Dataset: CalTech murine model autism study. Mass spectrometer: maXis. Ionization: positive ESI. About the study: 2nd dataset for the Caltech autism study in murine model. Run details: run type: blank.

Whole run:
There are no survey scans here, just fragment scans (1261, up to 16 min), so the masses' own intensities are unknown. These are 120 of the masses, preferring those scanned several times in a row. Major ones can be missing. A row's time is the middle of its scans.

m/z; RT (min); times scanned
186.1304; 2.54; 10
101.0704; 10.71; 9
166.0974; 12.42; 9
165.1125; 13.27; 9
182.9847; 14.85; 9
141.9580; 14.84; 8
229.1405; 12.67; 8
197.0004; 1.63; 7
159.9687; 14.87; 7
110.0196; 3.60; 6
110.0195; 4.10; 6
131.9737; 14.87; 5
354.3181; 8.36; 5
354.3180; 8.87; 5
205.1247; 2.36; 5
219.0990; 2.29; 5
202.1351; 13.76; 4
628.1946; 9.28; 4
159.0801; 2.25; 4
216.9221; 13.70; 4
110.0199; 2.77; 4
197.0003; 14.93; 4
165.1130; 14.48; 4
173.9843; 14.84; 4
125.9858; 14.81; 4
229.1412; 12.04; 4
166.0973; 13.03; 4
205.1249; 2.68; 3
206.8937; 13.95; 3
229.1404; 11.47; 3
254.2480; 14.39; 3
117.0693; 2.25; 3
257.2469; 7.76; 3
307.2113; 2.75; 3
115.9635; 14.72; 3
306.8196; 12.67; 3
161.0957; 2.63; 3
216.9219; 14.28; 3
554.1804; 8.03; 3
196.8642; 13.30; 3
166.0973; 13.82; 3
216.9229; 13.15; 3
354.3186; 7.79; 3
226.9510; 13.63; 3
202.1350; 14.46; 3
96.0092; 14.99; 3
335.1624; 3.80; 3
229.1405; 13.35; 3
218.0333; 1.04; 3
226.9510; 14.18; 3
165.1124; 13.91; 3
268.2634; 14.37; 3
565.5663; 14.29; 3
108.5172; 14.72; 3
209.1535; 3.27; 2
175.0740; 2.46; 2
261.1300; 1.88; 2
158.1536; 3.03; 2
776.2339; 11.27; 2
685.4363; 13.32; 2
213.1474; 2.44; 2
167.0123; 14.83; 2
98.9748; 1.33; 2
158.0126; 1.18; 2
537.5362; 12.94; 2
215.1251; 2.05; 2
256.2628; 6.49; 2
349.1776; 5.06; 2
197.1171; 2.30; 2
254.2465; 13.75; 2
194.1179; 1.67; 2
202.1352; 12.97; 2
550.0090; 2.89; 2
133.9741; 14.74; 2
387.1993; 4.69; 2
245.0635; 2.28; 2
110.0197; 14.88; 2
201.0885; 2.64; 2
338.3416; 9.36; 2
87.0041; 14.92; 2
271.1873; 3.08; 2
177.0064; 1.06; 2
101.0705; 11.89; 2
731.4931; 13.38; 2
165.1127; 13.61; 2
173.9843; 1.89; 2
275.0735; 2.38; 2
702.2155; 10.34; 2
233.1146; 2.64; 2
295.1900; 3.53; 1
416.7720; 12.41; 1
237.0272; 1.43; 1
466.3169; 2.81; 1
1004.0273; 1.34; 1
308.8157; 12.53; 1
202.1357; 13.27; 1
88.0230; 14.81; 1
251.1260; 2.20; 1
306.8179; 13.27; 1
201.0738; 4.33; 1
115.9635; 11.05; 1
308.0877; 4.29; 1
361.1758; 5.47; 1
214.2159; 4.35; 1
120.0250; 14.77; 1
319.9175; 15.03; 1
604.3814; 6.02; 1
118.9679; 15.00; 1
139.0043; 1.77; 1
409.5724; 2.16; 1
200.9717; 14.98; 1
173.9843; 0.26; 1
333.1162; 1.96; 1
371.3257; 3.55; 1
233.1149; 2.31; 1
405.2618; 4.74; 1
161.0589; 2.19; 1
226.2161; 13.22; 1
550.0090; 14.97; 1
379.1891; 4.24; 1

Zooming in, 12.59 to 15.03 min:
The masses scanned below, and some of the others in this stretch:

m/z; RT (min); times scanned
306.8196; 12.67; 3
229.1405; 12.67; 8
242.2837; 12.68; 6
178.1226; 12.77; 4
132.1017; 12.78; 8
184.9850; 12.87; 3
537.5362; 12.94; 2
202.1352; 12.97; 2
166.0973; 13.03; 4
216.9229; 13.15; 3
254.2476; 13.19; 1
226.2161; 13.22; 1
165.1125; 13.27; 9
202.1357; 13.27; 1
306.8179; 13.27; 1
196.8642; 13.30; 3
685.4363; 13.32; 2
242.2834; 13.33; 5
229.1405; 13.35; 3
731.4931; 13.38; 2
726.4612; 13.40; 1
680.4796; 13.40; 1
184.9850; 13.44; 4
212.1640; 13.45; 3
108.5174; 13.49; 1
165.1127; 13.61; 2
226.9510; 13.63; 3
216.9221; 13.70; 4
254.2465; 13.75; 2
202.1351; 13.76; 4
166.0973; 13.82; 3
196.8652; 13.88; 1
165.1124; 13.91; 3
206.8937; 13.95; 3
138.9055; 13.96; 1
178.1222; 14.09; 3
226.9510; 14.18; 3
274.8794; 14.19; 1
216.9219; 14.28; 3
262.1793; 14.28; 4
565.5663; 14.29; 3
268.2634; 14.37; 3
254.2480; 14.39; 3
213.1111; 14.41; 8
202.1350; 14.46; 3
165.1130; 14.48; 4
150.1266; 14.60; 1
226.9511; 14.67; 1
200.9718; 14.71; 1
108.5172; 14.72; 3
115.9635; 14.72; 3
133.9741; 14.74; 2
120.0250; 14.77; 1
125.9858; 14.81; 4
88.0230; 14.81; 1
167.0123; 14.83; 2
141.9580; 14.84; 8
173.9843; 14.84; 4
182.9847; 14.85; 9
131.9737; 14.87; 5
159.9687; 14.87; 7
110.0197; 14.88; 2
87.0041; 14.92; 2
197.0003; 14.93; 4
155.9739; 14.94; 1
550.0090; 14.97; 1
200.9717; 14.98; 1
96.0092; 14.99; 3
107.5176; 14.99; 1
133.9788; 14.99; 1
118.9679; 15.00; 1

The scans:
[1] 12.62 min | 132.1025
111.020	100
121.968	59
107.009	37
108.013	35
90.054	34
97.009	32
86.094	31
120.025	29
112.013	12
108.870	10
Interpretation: Best ion formula, uncertain: C6H14NO2+. Some main peaks are unassigned, so the spectrum may be mixed.

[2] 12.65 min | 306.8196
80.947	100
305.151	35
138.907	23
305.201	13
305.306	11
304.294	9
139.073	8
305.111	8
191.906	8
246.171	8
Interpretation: Reads as inorganic or metal-containing ion. This scan alone may not settle the call.

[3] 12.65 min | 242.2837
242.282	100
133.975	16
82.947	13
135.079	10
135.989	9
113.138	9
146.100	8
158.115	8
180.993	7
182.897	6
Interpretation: Best ion formula, uncertain: C16H36N+.

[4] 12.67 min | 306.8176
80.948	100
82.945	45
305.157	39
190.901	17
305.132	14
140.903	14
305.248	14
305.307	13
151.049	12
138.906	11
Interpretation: Reads as inorganic or metal-containing ion. This scan alone may not settle the call.

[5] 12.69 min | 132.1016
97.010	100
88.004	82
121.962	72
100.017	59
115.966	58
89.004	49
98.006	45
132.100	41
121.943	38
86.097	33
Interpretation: Ion C6H14NO2+, likely [M+H]+ of C6H13NO2; structure open. Some main peaks are unassigned, so the spectrum may be mixed.

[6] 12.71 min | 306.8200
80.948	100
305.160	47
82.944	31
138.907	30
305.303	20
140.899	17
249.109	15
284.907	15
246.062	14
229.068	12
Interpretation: Reads as inorganic or metal-containing ion. This scan alone may not settle the call.

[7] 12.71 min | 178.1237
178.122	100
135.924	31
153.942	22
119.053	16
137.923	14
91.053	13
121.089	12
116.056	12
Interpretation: Ion formula C11H16NO+; adduct and structure open. This scan alone may not settle the call.

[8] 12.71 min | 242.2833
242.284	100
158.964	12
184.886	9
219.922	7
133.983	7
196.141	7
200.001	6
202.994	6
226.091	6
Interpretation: Best ion formula, uncertain: C16H36N+.

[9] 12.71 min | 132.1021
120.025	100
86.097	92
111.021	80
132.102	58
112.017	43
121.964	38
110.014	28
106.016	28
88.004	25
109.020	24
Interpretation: Ion formula C6H14NO2+; adduct and structure open. Some main peaks are unassigned, so the spectrum may be mixed.

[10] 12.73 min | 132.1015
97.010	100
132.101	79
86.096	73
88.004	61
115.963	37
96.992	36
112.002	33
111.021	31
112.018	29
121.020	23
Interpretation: Ion formula C6H14NO2+; adduct and structure open. Some main peaks are unassigned, so the spectrum may be mixed.

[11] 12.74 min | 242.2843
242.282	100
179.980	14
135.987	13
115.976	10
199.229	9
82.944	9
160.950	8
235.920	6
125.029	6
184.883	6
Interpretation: Best ion formula, uncertain: C16H36N+.

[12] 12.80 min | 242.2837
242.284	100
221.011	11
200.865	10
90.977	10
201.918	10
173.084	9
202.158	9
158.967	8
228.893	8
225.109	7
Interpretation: Best ion formula, uncertain: C16H36N+.

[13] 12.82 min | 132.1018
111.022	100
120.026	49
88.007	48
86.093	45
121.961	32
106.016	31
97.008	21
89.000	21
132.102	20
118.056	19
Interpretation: Ion formula C6H14NO2+; adduct and structure open. Some main peaks are unassigned, so the spectrum may be mixed.

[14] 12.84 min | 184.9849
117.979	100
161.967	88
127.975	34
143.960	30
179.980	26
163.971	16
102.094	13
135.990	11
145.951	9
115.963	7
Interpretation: Reads as inorganic or metal-containing ion.

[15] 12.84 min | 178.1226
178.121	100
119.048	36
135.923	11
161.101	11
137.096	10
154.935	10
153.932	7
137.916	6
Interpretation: Best ion formula, uncertain: C11H16NO+.
Peaks:
  178.121 C11H16NO+ (precursor)
  137.096 C9H13O+ (loss of C2H3N)
  119.048 C8H7O+ (loss of C3H9N)

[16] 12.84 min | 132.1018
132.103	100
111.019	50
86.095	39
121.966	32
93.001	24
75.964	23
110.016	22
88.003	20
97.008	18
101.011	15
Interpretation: Ion C6H14NO2+, likely [M+H]+ of C6H13NO2; structure open. Some main peaks are unassigned, so the spectrum may be mixed.

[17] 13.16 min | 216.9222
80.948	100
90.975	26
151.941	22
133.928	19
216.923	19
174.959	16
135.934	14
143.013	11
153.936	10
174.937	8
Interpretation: Reads as salt cluster ion (C2H2O4ClNa4+). This scan alone may not settle the call.

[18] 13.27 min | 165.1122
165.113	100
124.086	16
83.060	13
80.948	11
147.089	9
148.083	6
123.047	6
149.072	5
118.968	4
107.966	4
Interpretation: Best ion formula, uncertain: C8H13N4+. This scan alone may not settle the call.

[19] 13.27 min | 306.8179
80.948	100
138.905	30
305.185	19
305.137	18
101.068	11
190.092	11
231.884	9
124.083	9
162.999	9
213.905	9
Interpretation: Reads as inorganic or metal-containing ion. This scan alone may not settle the call.

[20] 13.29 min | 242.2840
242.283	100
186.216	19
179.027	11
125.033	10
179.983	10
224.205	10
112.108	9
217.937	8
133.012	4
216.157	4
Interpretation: Best ion formula, uncertain: C16H36N+.

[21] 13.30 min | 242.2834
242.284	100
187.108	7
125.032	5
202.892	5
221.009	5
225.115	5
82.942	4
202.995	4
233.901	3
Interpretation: Best ion formula, uncertain: C16H36N+.

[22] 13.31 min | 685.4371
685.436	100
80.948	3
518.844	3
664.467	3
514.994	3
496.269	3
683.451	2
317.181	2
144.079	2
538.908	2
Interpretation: Ion formula C42H63NaO4P+; adduct and structure open. Another ion of the same compound would help confirm this.

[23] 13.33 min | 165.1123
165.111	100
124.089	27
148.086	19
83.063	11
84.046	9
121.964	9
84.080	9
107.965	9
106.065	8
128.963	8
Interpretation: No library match. Formula: undetermined. Neutral losses: NH3 to 148.086.

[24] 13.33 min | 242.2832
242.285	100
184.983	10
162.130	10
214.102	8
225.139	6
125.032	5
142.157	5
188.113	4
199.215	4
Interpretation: Best ion formula, uncertain: C16H36N+.

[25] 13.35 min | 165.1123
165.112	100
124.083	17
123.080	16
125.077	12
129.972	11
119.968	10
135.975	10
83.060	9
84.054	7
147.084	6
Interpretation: Best ion formula, uncertain: C8H13N4+. This scan alone may not settle the call.

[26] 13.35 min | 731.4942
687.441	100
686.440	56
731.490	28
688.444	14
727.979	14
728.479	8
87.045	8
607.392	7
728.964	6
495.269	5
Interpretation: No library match. Formula: undetermined. Neutral losses: C2H7N to 686.440.

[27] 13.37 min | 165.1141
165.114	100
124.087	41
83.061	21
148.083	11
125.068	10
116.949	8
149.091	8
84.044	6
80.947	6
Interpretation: Possibly a dimer of the ion at 83.061. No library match. Formula candidates: C8H13N4+ 0.10.

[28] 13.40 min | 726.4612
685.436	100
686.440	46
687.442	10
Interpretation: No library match. Formula candidates: C35H68NO14+ 0.11.

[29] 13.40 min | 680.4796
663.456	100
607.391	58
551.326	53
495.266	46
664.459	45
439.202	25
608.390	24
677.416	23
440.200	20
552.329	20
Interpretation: Best ion formula, uncertain: C42H67NO4P+.
Peaks:
  663.456 C42H64O4P+ (loss of NH3)
  608.390 C37H55NO4P+ (loss of C5H12)
  607.391 C38H56O4P+ (loss of C4H11N)
  551.326 C34H48O4P+
  495.266 C30H40O4P+
  440.200 C25H31NO4P+
  439.202 C26H32O4P+

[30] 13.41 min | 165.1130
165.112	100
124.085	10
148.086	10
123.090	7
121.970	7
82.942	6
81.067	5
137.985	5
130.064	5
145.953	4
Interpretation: Best ion formula, uncertain: C8H13N4+. This scan alone may not settle the call.

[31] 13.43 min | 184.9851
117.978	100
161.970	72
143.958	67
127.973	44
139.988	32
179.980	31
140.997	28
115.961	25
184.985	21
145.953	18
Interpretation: Reads as inorganic or metal-containing ion.

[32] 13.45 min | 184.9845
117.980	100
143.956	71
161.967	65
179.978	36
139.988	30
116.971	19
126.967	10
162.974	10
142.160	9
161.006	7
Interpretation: Reads as inorganic or metal-containing ion.

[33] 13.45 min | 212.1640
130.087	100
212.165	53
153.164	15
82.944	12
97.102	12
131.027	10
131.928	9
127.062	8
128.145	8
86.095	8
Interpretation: Ion formula C12H22NO2+; adduct and structure open. This scan alone may not settle the call.
Ranked candidates for C12H21NO2 [M+H]+:
  1-cyclohexylpiperidine-2-carboxylic acid, O=C(O)C1CCCCN1C1CCCCC1: 22%
  1-(cyclohexylamino)cyclopentane-1-carboxylic acid, O=C(O)C1(NC2CCCCC2)CCCC1: 18%
  cyclohexyl piperidine-2-carboxylate, O=C(OC1CCCCC1)C1CCCCN1: 4%
  something else: 56%
Peaks:
  212.165 C12H22NO2+ (precursor)
  153.164 C11H21+ (loss of CHNO2)
  130.087 C6H12NO2+ (loss of C6H10)
  97.102 C7H13+

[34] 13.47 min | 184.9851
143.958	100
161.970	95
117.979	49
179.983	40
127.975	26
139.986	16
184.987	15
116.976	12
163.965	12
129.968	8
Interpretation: Reads as inorganic or metal-containing ion.

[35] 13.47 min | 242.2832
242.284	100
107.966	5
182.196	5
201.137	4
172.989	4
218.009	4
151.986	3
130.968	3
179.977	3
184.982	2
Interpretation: Best ion formula, uncertain: C16H36N+.

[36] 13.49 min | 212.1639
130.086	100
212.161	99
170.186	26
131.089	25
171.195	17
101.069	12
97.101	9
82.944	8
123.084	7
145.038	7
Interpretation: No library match. Formula candidates: C12H22NO2+ 0.24.

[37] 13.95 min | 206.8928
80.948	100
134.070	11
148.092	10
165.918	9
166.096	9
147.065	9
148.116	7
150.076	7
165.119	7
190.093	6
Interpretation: Reads as salt cluster ion (CHO2Cl2Na4+). This scan alone may not settle the call.

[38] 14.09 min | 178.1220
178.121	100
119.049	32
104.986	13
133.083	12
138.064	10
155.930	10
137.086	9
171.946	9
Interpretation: Best ion formula, uncertain: C11H16NO+.

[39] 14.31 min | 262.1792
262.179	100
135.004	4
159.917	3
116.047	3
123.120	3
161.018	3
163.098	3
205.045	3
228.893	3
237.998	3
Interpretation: Best ion formula, uncertain: C16H24NO2+. This scan alone may not settle the call.

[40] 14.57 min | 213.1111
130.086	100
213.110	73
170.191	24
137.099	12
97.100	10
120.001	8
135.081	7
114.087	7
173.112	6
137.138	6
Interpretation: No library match. Formula: undetermined.

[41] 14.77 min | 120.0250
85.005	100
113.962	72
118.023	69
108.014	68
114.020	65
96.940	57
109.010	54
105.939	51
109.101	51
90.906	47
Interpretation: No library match. Formula: undetermined.

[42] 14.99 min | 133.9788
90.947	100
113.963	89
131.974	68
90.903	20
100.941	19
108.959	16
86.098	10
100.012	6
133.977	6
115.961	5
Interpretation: Reads as inorganic or metal-containing ion.

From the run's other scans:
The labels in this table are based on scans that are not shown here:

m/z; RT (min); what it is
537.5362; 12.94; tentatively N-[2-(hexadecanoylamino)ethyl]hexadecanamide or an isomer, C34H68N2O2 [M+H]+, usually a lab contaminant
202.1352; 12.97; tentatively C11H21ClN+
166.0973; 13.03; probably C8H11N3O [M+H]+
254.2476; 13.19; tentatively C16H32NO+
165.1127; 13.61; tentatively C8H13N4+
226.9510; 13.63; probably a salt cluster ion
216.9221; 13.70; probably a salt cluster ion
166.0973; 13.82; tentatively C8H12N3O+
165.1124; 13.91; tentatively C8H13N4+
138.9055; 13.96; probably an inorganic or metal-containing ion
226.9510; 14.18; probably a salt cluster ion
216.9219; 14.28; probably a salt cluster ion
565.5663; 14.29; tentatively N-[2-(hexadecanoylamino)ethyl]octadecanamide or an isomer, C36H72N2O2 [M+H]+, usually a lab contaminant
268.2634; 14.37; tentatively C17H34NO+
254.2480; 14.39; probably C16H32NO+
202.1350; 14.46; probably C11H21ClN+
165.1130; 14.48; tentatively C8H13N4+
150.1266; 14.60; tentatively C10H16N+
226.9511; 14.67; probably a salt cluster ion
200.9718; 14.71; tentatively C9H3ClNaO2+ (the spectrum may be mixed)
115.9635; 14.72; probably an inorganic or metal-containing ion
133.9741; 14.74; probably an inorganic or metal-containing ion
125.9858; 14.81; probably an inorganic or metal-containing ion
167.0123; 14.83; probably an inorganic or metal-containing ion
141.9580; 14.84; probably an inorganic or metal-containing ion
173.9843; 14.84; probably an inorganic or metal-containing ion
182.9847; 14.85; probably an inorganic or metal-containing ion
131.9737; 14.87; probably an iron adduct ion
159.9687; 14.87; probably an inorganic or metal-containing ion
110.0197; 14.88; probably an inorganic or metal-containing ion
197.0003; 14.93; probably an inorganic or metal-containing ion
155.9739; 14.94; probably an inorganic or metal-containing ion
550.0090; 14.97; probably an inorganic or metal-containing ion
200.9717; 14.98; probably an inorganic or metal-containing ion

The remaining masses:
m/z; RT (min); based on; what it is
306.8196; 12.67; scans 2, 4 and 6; probably an inorganic or metal-containing ion
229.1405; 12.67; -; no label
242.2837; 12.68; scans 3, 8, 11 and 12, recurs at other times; tentatively C16H36N+ (perhaps background, or a peak's tail)
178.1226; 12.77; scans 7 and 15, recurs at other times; probably C11H16NO+ (perhaps background, or a peak's tail)
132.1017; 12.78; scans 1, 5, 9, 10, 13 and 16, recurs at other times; probably C6H13NO2 [M+H]+ (the spectrum may be mixed) (perhaps background, or a peak's tail)
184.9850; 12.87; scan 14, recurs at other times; probably an inorganic or metal-containing ion (perhaps background, or a peak's tail)
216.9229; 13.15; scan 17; probably a salt cluster ion
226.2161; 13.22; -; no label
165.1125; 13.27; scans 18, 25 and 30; tentatively C8H13N4+
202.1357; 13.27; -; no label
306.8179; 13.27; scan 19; probably an inorganic or metal-containing ion
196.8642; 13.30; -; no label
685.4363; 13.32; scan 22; probably C42H63NaO4P+
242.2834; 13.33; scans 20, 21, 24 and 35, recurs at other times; tentatively C16H36N+ (perhaps background, or a peak's tail)
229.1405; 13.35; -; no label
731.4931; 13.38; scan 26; no label
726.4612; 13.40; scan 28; no label
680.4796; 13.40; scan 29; tentatively C42H67NO4P+
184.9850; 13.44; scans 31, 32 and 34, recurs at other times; probably an inorganic or metal-containing ion (perhaps background, or a peak's tail)
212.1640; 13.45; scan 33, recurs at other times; probably C12H22NO2+ (perhaps background, or a peak's tail)
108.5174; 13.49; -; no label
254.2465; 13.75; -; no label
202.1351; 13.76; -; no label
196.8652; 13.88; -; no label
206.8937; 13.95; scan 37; probably a salt cluster ion
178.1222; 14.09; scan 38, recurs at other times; tentatively C11H16NO+ (perhaps background, or a peak's tail)
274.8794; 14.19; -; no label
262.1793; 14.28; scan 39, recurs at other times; tentatively C16H24NO2+ (perhaps background, or a peak's tail)
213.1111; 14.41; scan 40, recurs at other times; no label (perhaps background, or a peak's tail)
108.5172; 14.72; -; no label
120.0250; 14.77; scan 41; no label
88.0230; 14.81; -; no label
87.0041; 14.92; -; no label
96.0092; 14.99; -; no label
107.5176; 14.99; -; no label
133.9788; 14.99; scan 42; probably an inorganic or metal-containing ion
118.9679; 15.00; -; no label